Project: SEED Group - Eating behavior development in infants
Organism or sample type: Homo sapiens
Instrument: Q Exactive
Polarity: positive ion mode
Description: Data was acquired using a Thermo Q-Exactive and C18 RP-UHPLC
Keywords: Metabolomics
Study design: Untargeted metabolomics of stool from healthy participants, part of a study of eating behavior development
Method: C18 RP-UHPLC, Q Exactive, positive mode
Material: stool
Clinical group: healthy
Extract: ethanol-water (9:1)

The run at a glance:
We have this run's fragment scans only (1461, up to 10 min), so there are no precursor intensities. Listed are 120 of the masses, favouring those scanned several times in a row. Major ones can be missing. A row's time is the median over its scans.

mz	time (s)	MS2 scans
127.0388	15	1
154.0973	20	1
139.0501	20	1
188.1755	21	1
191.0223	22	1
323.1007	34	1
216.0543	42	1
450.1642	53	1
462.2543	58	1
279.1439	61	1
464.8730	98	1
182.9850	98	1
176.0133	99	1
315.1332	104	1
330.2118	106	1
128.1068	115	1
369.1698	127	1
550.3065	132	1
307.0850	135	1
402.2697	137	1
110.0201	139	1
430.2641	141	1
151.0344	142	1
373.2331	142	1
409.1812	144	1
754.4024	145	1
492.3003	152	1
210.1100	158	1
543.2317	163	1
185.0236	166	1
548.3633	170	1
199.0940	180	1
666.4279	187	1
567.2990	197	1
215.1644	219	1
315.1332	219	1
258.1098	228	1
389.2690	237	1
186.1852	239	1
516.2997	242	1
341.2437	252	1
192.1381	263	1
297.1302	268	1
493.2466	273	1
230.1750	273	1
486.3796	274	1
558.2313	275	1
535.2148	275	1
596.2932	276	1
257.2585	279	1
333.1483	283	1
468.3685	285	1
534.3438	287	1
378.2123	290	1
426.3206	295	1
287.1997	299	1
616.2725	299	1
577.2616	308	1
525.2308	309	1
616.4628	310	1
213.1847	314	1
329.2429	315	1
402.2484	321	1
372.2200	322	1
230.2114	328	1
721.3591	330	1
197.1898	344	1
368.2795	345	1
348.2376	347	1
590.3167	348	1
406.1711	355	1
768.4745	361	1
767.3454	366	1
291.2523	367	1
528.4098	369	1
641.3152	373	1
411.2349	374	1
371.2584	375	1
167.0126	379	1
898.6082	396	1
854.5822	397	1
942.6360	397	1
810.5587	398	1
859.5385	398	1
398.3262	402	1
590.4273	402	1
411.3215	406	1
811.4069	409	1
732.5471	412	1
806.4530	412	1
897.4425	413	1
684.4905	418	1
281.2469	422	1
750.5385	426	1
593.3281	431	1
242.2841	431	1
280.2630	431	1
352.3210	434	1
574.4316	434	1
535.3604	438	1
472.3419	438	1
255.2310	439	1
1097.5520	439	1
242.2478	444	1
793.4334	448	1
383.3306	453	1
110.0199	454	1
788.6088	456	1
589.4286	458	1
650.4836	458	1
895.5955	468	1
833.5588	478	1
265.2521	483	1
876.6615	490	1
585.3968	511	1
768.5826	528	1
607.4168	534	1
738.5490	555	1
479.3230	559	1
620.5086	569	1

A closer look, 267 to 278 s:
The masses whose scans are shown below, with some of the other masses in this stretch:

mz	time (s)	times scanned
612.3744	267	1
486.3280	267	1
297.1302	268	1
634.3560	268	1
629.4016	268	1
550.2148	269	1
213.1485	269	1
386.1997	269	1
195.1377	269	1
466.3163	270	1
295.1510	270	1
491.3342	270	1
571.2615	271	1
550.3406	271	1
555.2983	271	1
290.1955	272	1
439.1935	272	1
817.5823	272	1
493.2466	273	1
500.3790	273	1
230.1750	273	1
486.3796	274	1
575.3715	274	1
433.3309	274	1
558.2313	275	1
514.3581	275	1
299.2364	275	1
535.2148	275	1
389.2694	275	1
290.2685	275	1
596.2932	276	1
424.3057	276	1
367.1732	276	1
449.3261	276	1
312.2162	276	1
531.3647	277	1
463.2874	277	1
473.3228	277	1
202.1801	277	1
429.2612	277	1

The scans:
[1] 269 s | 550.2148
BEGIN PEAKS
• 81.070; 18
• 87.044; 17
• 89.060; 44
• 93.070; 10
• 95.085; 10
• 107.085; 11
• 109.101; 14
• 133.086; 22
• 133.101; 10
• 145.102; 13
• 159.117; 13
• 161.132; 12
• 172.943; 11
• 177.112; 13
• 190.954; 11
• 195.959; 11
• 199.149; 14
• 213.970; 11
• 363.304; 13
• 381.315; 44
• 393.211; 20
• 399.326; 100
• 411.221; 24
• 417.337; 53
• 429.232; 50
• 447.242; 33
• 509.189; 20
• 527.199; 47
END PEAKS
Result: Small ions: 161.132 C12H17+, 159.117 C12H15+, 145.102 C11H13+, 109.101 C8H13+, 107.085 C8H11+, 95.085 C7H11+, 93.070 C7H9+, 89.060 C4H9O2+, 87.044 C4H7O2+, 81.070 C6H9+. Commonly read as 89.060 (polyethylene glycol unit), though other structures fit.

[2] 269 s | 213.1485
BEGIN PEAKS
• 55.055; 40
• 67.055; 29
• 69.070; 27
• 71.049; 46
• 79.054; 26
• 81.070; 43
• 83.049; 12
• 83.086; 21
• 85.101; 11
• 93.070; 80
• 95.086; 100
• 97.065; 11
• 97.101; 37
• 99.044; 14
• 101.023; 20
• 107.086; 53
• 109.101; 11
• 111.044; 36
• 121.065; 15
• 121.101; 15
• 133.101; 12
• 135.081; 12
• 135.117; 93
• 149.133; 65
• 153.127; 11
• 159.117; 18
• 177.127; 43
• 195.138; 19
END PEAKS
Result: Composition C12H21O3+; not identified further. Confidence 1.00.
Peaks: 55.055 = C4H7+ | 67.055 = C5H7+ | 69.070 = C5H9+ | 71.049 = C4H7O+ | 79.054 = C6H7+ | 81.070 = C6H9+ | 83.049 = C5H7O+ | 83.086 = C6H11+ | 85.101 = C6H13+ | 93.070 = C7H9+ | 95.086 = C7H11+ | 97.065 = C6H9O+ | 97.101 = C7H13+ | 99.044 = C5H7O2+ | 101.023 = C4H5O3+ | 107.086 = C8H11+ | 109.101 = C8H13+ | 111.044 = C6H7O2+ | 121.101 = C9H13+ (C3H8O3 lost) | 135.081 = C9H11O+ | 135.117 = C10H15+ (C2H6O3 lost) | 149.133 = C11H17+ (CH2O2 + H2O lost) | 153.127 = C10H17O+ (C2H4O2 lost) | 159.117 = C12H15+ (3 H2O lost) | 177.127 = C12H17O+ (2 H2O lost) | 195.138 = C12H19O2+ (H2O lost)

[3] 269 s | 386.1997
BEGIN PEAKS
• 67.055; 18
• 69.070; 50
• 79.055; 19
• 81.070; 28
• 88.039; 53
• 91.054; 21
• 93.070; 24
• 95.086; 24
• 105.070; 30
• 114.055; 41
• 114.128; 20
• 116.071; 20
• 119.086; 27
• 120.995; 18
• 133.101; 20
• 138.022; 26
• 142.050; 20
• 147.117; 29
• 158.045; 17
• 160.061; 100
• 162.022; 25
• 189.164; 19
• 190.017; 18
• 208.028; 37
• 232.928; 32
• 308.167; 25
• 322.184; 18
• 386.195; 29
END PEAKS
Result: Tentative composition C19H32NO5S+. Confidence 0.81.
Peaks: 67.055 = C5H7+ | 69.070 = C5H9+ | 79.055 = C6H7+ | 81.070 = C6H9+ | 88.039 = C3H6NO2+ | 91.054 = C7H7+ | 93.070 = C7H9+ | 95.086 = C7H11+ | 105.070 = C8H9+ | 114.055 = C5H8NO2+ | 114.128 = C7H16N+ | 116.071 = C5H10NO2+ | 119.086 = C9H11+ | 120.995 = C3H5O3S+ | 138.022 = C3H8NO3S+ | 142.050 = C6H8NO3+ | 147.117 = C11H15+ | 158.045 = C6H8NO4+ | 160.061 = C6H10NO4+ | 162.022 = C5H8NO3S+ | 189.164 = C14H21+ | 190.017 = C6H8NO4S+ | 208.028 = C6H10NO5S+ | 308.167 = C17H26NO2S+ (C2H6O3 lost) | 322.184 = C18H28NO2S+ (CH2O2 + H2O lost)

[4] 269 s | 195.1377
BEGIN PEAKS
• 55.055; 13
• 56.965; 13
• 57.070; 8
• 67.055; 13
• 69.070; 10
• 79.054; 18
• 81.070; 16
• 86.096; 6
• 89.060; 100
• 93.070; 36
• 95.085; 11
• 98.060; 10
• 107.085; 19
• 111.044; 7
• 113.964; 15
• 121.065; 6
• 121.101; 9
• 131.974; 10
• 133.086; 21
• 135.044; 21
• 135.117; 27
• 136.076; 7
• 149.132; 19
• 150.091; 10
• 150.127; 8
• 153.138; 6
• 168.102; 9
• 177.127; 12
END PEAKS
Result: Composition C12H19O2+; not identified further. May be an in-source fragment. Confidence 1.00.
Peaks: 55.055 = C4H7+ | 57.070 = C4H9+ | 67.055 = C5H7+ | 69.070 = C5H9+ | 79.054 = C6H7+ | 81.070 = C6H9+ | 93.070 = C7H9+ | 95.085 = C7H11+ | 107.085 = C8H11+ (C4H8O2 lost) | 111.044 = C6H7O2+ (C6H12 lost) | 121.065 = C8H9O+ (C4H10O lost) | 121.101 = C9H13+ (C3H6O2 lost) | 135.117 = C10H15+ (C2H4O2 lost) | 149.132 = C11H17+ (CH2O2 lost) | 177.127 = C12H17O+ (H2O lost)

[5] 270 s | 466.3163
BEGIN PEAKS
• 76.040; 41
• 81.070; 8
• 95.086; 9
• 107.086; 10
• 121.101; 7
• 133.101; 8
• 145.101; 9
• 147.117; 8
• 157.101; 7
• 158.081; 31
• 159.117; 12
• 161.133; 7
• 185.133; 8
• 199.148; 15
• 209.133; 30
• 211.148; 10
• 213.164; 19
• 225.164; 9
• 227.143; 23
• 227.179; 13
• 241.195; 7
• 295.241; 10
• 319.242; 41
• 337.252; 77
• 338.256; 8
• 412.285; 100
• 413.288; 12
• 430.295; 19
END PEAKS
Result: Neutral formula C26H43NO6 ([M+H]+); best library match glycocholic acid, SMILES CC12CCC(O)CC1CC(O)C1C2CC(O)C2(C)C(C(C)CCC(=O)NCC(=O)O)CCC12. Belongs to Lipids and lipid-like molecules > Steroids and steroid derivatives.
Peaks: 76.040 = C2H6NO2+ | 81.070 = C6H9+ | 95.086 = C7H11+ | 107.086 = C8H11+ | 121.101 = C9H13+ | 145.101 = C11H13+ | 147.117 = C11H15+ | 157.101 = C12H13+ | 158.081 = C7H12NO3+ (piece *C(C)CCC(=O)NCC(=O)O) | 159.117 = C12H15+ | 161.133 = C12H17+ | 185.133 = C14H17+ | 199.148 = C15H19+ | 209.133 = C16H17+ | 211.148 = C16H19+ | 213.164 = C16H21+ | 225.164 = C17H21+ | 227.143 = C16H19O+ | 227.179 = C17H23+ | 241.195 = C18H25+ | 319.242 = C24H31+ | 337.252 = C24H33O+ | 412.285 = C26H38NO3+ (3 H2O lost) | 430.295 = C26H40NO4+ (2 H2O lost)

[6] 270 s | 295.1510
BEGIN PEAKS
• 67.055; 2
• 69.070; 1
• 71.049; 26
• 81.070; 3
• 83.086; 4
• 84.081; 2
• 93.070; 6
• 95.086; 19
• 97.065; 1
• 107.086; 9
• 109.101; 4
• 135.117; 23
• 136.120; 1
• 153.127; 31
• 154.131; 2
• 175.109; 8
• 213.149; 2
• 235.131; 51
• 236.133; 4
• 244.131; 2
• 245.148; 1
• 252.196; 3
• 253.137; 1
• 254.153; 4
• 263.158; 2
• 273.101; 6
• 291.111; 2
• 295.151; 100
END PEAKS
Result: Ion C14H24NaO5+, likely [M+Na]+ of C14H24O5; structure open. This scan alone may not settle the call. Confidence 0.84.
Peaks: 71.049 = C4H7O+ | 81.070 = C6H9+ | 83.086 = C6H11+ | 93.070 = C7H9+ | 95.086 = C7H11+ | 107.086 = C8H11+ | 109.101 = C8H13+ | 135.117 = C10H15+ | 153.127 = C10H17O+ | 175.109 = C10H16NaO+ | 213.149 = C12H21O3+ (C2H3NaO2 lost) | 235.131 = C12H20NaO3+ (C2H4O2 lost) | 295.151 = precursor

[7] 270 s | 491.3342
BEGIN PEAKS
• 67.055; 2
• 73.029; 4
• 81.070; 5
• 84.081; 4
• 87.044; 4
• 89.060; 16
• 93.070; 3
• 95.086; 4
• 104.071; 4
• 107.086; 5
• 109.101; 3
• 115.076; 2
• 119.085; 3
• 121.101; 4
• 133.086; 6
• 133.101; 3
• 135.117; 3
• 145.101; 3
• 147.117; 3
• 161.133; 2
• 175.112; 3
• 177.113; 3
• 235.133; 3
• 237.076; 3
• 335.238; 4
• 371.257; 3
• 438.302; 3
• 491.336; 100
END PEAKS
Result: Small ions: 161.133 C12H17+, 147.117 C11H15+, 145.101 C11H13+, 135.117 C10H15+, 121.101 C9H13+, 119.085 C9H11+, 115.076 C6H11O2+, 109.101 C8H13+, 107.086 C8H11+, 104.071 C4H10NO2+, 95.086 C7H11+, 93.070 C7H9+, 89.060 C4H9O2+, 87.044 C4H7O2+, 84.081 C5H10N+, 81.070 C6H9+, 73.029 C3H5O2+, 67.055 C5H7+. Commonly read as 89.060 (polyethylene glycol unit), 84.081 (lysine or pipecolate immonium), though other structures fit.

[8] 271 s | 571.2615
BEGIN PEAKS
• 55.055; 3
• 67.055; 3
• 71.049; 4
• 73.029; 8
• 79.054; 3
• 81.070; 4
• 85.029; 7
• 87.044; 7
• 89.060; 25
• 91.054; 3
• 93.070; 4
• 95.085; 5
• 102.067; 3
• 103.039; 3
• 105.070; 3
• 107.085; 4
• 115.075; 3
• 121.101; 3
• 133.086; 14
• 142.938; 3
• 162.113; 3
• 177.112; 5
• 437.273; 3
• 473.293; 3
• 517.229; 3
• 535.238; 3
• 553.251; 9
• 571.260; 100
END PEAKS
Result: Mass differences fit H2O to 553.251, 3 H2O to 517.229. Formula candidates: C24H43O15+, score 0.75; C25H39N4O11+, score 0.09. Top candidate: [M+H]+ of C24H42O15. Under C24H43O15+: fragments: 553.251 C24H41O14+, 535.238 C24H39O13+, 517.229 C24H37O12+, 437.273 C21H41O9+, 177.112 C8H17O4+, 121.101 C9H13+, 115.075 C6H11O2+, 107.085 C8H11+, 105.070 C8H9+, 103.039 C4H7O3+, 95.085 C7H11+, 93.070 C7H9+, 91.054 C7H7+, 89.060 C4H9O2+, 87.044 C4H7O2+, 85.029 C4H5O2+, 81.070 C6H9+, 79.054 C6H7+, 73.029 C3H5O2+, 71.049 C4H7O+, 67.055 C5H7+, 55.055 C4H7+.

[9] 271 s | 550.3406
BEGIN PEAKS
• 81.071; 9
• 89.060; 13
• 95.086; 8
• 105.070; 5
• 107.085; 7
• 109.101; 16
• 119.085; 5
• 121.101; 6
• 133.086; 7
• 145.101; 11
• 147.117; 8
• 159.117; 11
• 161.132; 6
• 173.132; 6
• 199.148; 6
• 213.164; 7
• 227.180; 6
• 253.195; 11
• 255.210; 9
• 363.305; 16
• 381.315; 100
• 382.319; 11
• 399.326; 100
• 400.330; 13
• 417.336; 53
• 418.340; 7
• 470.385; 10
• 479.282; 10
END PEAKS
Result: Ion C27H52NO8S+, likely [M+NH4]+ of C27H48O8S; structure open.

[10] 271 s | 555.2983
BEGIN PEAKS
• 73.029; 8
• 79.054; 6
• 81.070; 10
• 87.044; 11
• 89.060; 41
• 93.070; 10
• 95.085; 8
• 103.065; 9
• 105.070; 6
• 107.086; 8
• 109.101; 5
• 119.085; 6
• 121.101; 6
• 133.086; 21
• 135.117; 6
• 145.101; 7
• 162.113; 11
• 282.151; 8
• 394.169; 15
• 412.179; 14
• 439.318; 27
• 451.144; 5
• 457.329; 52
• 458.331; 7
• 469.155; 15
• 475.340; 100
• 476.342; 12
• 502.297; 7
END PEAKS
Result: Ion C27H48NaO8S+, likely [M+Na]+ of C27H48O8S; structure open. Confidence 0.91. Likely class: Steroids and steroid derivatives.
Peaks: 73.029 = C3H5O2+ | 79.054 = C6H7+ | 81.070 = C6H9+ | 87.044 = C4H7O2+ | 93.070 = C7H9+ | 95.085 = C7H11+ | 105.070 = C8H9+ | 107.086 = C8H11+ | 109.101 = C8H13+ | 119.085 = C9H11+ | 121.101 = C9H13+ | 135.117 = C10H15+ | 145.101 = C11H13+ | 457.329 = C27H46NaO4+ (H2O4S lost) | 475.340 = C27H48NaO5+ (SO3 lost)

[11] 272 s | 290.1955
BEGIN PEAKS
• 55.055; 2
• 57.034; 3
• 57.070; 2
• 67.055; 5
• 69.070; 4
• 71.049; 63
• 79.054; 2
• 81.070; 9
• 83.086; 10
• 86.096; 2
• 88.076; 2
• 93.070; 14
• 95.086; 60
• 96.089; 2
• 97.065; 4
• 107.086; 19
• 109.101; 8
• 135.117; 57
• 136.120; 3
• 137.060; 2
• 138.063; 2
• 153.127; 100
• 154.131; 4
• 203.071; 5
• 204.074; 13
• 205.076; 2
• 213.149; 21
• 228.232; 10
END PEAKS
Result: Comes out with scan 6, and the two masses fit one molecule, C14H24O5, as [M+Na]+ there and [M+NH4]+ here. So this ion is probably C14H28NO5+.
Peaks: 67.055 = C5H7+ | 71.049 = C4H7O+ | 81.070 = C6H9+ | 83.086 = C6H11+ | 93.070 = C7H9+ | 95.086 = C7H11+ | 107.086 = C8H11+ | 109.101 = C8H13+ | 135.117 = C10H15+ | 153.127 = C10H17O+ | 213.149 = C12H21O3+ (C2H7NO2 lost)

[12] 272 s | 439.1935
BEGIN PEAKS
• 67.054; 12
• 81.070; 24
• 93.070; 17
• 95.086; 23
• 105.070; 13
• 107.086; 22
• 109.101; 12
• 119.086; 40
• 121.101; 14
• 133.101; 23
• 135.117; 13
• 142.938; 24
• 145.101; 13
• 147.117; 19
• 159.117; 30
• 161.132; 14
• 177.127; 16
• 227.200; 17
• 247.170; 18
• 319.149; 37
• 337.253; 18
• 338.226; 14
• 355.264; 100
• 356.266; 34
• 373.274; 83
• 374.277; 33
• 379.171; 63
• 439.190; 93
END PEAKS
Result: Small ions: 161.132 C12H17+, 159.117 C12H15+, 147.117 C11H15+, 145.101 C11H13+, 135.117 C10H15+, 121.101 C9H13+, 119.086 C9H11+, 109.101 C8H13+, 107.086 C8H11+, 105.070 C8H9+, 95.086 C7H11+, 93.070 C7H9+, 81.070 C6H9+, 67.054 C5H7+.

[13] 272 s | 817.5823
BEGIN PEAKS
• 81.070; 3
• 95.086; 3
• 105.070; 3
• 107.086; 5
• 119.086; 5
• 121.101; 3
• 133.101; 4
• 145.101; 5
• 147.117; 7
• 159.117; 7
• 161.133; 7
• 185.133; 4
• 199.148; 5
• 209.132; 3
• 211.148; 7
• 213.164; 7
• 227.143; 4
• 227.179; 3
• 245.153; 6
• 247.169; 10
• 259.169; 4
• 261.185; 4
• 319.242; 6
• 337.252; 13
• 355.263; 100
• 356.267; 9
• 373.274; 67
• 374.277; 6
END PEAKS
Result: Composition C48H81O10+; not identified further. Confidence 1.00. Likely class: Steroids and steroid derivatives.
Peaks: 107.086 = C8H11+ | 119.086 = C9H11+ | 145.101 = C11H13+ | 147.117 = C11H15+ | 159.117 = C12H15+ | 161.133 = C12H17+ | 199.148 = C15H19+ | 211.148 = C16H19+ | 213.164 = C16H21+ | 245.153 = C16H21O2+ | 247.169 = C16H23O2+ | 319.242 = C24H31+ | 337.252 = C24H33O+ | 355.263 = C24H35O2+ | 373.274 = C24H37O3+

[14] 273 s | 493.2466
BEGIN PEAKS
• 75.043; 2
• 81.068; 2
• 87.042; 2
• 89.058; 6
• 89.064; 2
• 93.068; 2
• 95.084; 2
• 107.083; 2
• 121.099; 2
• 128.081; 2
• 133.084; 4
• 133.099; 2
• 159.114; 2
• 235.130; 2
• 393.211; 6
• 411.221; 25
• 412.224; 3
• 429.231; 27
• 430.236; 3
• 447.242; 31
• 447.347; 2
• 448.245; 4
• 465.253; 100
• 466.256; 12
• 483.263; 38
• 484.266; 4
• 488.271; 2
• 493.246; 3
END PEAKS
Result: Tentative composition C22H38NO11+. The selected precursor is its M+1 isotope peak.

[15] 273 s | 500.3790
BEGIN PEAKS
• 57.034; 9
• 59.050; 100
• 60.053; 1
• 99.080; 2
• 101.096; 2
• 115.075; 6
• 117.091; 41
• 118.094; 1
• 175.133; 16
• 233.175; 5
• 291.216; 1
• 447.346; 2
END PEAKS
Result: Likely PPG (8), CC(O)COC(C)COC(C)COC(C)COC(C)COC(C)COC(C)COC(C)CO (C24H50O9, [M+NH4]+). Confidence 0.72. Likely class: Organooxygen compounds.
Structure candidates for C24H50O9 [M+NH4]+, most likely first: PPG (8), CC(O)COC(C)COC(C)COC(C)COC(C)COC(C)COC(C)COC(C)CO: 72% | CC(O)COC(C)COC(C)COC(C)COCC(C)OCC(C)OCC(C)OCC(C)O: 6% | other: 22%
Peaks: 57.034 = C3H5O+ | 59.050 = C3H7O+ | 115.075 = C6H11O2+ | 117.091 = C6H13O2+ | 175.133 = C9H19O3+ | 233.175 = C12H25O4+

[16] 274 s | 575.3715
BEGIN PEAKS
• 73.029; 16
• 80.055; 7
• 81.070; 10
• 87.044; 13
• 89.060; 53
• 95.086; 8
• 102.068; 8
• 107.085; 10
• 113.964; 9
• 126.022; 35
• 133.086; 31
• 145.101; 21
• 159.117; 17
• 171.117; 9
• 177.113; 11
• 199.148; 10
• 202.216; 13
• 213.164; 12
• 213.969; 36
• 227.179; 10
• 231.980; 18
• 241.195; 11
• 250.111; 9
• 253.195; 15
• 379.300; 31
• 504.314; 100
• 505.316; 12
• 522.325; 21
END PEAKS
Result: [M+NH4]+ of C29H51NO7S; a weak lead is CC(CCCC(C)C1CCC2C3C(O)CC4CC(O)CCC4(C)C3CC(O)C12C)C(=O)NCCS(=O)(=O)O or something close to it. Confidence 0.52. Likely class: Steroids and steroid derivatives.
Structure candidates for C29H51NO7S [M+NH4]+, most likely first: CC(CCCC(C)C1CCC2C3C(O)CC4CC(O)CCC4(C)C3CC(O)C12C)C(=O)NCCS(=O)(=O)O: 21% | CC(CCCC(C)C1CCC2C3C(O)CC4CC(O)CC(O)C4(C)C3CCC12C)C(=O)NCCS(=O)(=O)O: 4% | other: 75%
Peaks: 73.029 = C3H5O2+ | 81.070 = C6H9+ | 87.044 = C4H7O2+ | 95.086 = C7H11+ | 107.085 = C8H11+ | 113.964 = C3NO2S+ | 126.022 = C2H8NO3S+ | 145.101 = C11H13+ | 159.117 = C12H15+ | 171.117 = C13H15+ | 199.148 = C15H19+ | 202.216 = C12H28NO+ | 213.164 = C16H21+ | 227.179 = C17H23+ | 241.195 = C18H25+ | 250.111 = C10H20NO4S+ | 253.195 = C19H25+ | 504.314 = C29H46NO4S+ | 522.325 = C29H48NO5S+ (2 H2O + NH3 lost)

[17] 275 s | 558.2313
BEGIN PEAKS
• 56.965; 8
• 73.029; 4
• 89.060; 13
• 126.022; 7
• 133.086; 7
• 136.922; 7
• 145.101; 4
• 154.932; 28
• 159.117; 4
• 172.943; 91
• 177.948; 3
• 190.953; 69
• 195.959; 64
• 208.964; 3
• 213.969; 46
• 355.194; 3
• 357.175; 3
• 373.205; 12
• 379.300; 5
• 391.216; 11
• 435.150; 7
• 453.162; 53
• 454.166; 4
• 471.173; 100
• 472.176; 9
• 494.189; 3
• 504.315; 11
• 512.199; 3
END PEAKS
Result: Small ions: 89.060 C4H9O2+.

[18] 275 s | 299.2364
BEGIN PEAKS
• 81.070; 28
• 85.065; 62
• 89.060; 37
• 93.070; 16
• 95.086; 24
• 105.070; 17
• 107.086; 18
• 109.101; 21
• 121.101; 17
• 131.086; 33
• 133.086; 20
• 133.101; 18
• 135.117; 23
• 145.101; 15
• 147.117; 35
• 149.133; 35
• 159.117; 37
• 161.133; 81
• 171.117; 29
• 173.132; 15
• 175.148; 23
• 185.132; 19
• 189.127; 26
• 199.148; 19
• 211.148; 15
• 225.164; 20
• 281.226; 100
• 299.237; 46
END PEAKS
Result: pregnenolone, C21H32O2, [M+H-H2O]+, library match (level 2). SMILES CC(=O)C1CCC2C3CC=C4CC(O)CCC4(C)C3CCC12C. Class: Lipids and lipid-like molecules > Steroids and steroid derivatives.
Peaks: 81.070 = C6H9+ | 85.065 = C5H9O+ | 93.070 = C7H9+ | 95.086 = C7H11+ | 105.070 = C8H9+ | 107.086 = C8H11+ | 109.101 = C8H13+ | 121.101 = C9H13+ | 131.086 = C10H11+ | 135.117 = C10H15+ | 145.101 = C11H13+ | 147.117 = C11H15+ | 149.133 = C11H17+ | 159.117 = C12H15+ | 161.133 = C12H17+ | 171.117 = C13H15+ | 173.132 = C13H17+ | 175.148 = C13H19+ | 185.132 = C14H17+ | 189.127 = C13H17O+ | 199.148 = C15H19+ | 211.148 = C16H19+ (C5H12O lost) | 225.164 = C17H21+ (C4H10O lost) | 281.226 = C21H29+ (H2O lost) | 299.237 = precursor

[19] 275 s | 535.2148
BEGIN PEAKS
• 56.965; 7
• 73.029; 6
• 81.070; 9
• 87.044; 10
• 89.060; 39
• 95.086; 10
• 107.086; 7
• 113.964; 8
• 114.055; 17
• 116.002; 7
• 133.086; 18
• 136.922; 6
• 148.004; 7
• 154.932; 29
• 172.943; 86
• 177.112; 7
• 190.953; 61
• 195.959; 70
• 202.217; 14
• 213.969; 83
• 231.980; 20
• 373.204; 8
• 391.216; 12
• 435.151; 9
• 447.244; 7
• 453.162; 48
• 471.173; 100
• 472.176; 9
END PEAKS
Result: Small ions: 114.055 C5H8NO2+, 107.086 C8H11+, 95.086 C7H11+, 89.060 C4H9O2+, 87.044 C4H7O2+, 81.070 C6H9+, 73.029 C3H5O2+. Commonly read as 89.060 (polyethylene glycol unit), though other structures fit.

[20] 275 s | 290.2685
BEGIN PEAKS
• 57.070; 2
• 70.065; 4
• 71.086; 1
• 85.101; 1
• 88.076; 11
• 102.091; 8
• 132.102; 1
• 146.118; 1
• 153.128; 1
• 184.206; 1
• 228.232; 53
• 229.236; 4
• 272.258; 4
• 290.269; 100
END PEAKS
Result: [M+H]+ of C16H35NO3; probably 2-[decyl-[2-(2-hydroxyethoxy)ethyl]amino]ethanol, CCCCCCCCCCN(CCO)CCOCCO or a near isomer. Confidence 0.73. Likely class: Organonitrogen compounds.
Peaks: 70.065 = C4H8N+ | 88.076 = C4H10NO+ | 102.091 = C5H12NO+ | 228.232 = C14H30NO+ (C2H6O2 lost) | 272.258 = C16H34NO2+ (H2O lost) | 290.269 = precursor

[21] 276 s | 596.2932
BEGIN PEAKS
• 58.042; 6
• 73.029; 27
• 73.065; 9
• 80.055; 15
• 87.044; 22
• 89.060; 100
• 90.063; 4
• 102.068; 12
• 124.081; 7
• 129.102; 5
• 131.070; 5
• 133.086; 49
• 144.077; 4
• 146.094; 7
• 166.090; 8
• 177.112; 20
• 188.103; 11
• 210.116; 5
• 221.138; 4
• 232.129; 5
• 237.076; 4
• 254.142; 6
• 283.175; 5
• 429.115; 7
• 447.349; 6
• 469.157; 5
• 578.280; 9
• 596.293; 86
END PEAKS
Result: Small ions: 129.102 C6H13N2O+, 89.060 C4H9O2+, 87.044 C4H7O2+, 73.065 C4H9O+, 73.029 C3H5O2+. Commonly read as 89.060 (polyethylene glycol unit), though other structures fit.

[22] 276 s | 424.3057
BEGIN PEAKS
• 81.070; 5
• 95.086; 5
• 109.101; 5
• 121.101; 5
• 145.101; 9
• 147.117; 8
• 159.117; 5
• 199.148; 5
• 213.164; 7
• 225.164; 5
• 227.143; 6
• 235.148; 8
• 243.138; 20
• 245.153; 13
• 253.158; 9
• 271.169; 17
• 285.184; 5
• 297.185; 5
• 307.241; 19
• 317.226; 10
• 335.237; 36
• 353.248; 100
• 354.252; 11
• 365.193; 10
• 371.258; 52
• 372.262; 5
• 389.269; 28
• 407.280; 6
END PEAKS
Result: [M+NH4]+ of C24H38O5; probably 3-alpha-7-beta-12-keto, CC(CCC(=O)O)C1CCC2C3C(O)CC4CC(O)CCC4(C)C3CC(=O)C12C or a near isomer. Confidence 0.82. Likely class: Steroids and steroid derivatives.
Structure candidates for C24H38O5 [M+NH4]+, most likely first: 3-alpha-7-beta-12-keto, CC(CCC(=O)O)C1CCC2C3C(O)CC4CC(O)CCC4(C)C3CC(=O)C12C: 45% | CC(CCC(=O)O)C1CCC2C3C(=O)C(O)C4CC(O)CCC4(C)C3CCC12C: 5% | 3alpha,12beta-Dihydroxy-11-oxo-5beta-cholan-24-oic Acid, CC(CCC(=O)O)C1CCC2C3CCC4CC(O)CCC4(C)C3C(=O)C(O)C12C: 4% | CC(CCC(=O)O)C1CCC2C3OC(=O)CC4CC(O)CCC4(C)C3CCC12C: 3% | CC(CCC(=O)O)C1CC(=O)C2C3CCC4CC(O)CCC4(C)C3CC(O)C12C: 3% | other: 40%
Peaks: 81.070 = C6H9+ | 95.086 = C7H11+ | 109.101 = C8H13+ | 121.101 = C9H13+ | 145.101 = C11H13+ | 147.117 = C11H15+ | 159.117 = C12H15+ | 199.148 = C15H19+ | 213.164 = C16H21+ | 225.164 = C17H21+ | 227.143 = C16H19O+ | 307.241 = C23H31+ | 335.237 = C24H31O+ | 353.248 = C24H33O2+ | 371.258 = C24H35O3+ (2 H2O + NH3 lost) | 389.269 = C24H37O4+ (H2O + NH3 lost) | 407.280 = C24H39O5+ (NH3 lost)

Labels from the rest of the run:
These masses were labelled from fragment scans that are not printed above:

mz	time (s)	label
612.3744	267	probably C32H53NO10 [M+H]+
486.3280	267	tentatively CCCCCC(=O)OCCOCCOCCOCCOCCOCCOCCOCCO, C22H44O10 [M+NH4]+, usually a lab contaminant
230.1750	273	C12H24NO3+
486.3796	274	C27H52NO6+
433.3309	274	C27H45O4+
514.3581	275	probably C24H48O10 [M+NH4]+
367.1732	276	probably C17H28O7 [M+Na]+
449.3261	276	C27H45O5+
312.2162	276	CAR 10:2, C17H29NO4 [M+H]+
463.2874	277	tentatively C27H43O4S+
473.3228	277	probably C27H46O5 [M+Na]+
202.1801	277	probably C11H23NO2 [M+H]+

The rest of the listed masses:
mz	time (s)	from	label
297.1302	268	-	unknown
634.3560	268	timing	probably [M+Na]+ of the molecule that gives 612.3744 (C32H53NO10)
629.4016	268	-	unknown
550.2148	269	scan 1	unknown
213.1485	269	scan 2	C12H21O3+
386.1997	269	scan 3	tentatively C19H32NO5S+
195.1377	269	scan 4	C12H19O2+
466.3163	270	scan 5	putatively glycocholic acid, C26H43NO6 [M+H]+
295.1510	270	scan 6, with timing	probably [M+Na]+ of the molecule that gives 290.1955 (C14H24O5)
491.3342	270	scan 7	unknown
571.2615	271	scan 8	unknown
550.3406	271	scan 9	probably C27H48O8S [M+NH4]+
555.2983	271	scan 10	probably C27H48O8S [M+Na]+
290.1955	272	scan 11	probably C14H24O5 [M+NH4]+
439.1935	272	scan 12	unknown
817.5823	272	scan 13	C48H81O10+
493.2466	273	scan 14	perhaps an isotope peak of C22H38NO11+
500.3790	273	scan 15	likely PPG (8), C24H50O9 [M+NH4]+, usually a lab contaminant
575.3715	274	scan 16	tentatively CC(CCCC(C)C1CCC2C3C(O)CC4CC(O)CCC4(C)C3CC(O)C12C)C(=O)NCCS(=O)(=O)O or an isomer, C29H51NO7S [M+NH4]+
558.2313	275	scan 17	unknown
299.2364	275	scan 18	putatively pregnenolone, C21H32O2 [M+H-H2O]+
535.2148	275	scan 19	unknown
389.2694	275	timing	probably [M+H-H2O]+ of the molecule that gives 424.3057 (likely 3-alpha-7-beta-12-keto or an isomer)
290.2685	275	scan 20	likely 2-[decyl-[2-(2-hydroxyethoxy)ethyl]amino]ethanol or an isomer, C16H35NO3 [M+H]+, usually a lab contaminant
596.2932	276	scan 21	unknown
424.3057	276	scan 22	likely 3-alpha-7-beta-12-keto or an isomer, C24H38O5 [M+NH4]+
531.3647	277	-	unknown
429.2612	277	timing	probably [M+Na]+ of the molecule that gives 424.3057 (likely 3-alpha-7-beta-12-keto or an isomer)

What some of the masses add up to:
- At 267 s, 2 masses probably come from one molecule, C32H53NO10: 612.3744 [M+H]+ and 634.3560 [M+Na]+.
- At 272 s, 2 masses probably come from one molecule, C14H24O5: 290.1955 [M+NH4]+ and 295.1510 [M+Na]+.
- At 276 s, 3 masses probably come from one molecule, likely 3-alpha-7-beta-12-keto or an isomer (C24H38O5): 424.3057 [M+NH4]+, 429.2612 [M+Na]+ and 389.2694 [M+H-H2O]+.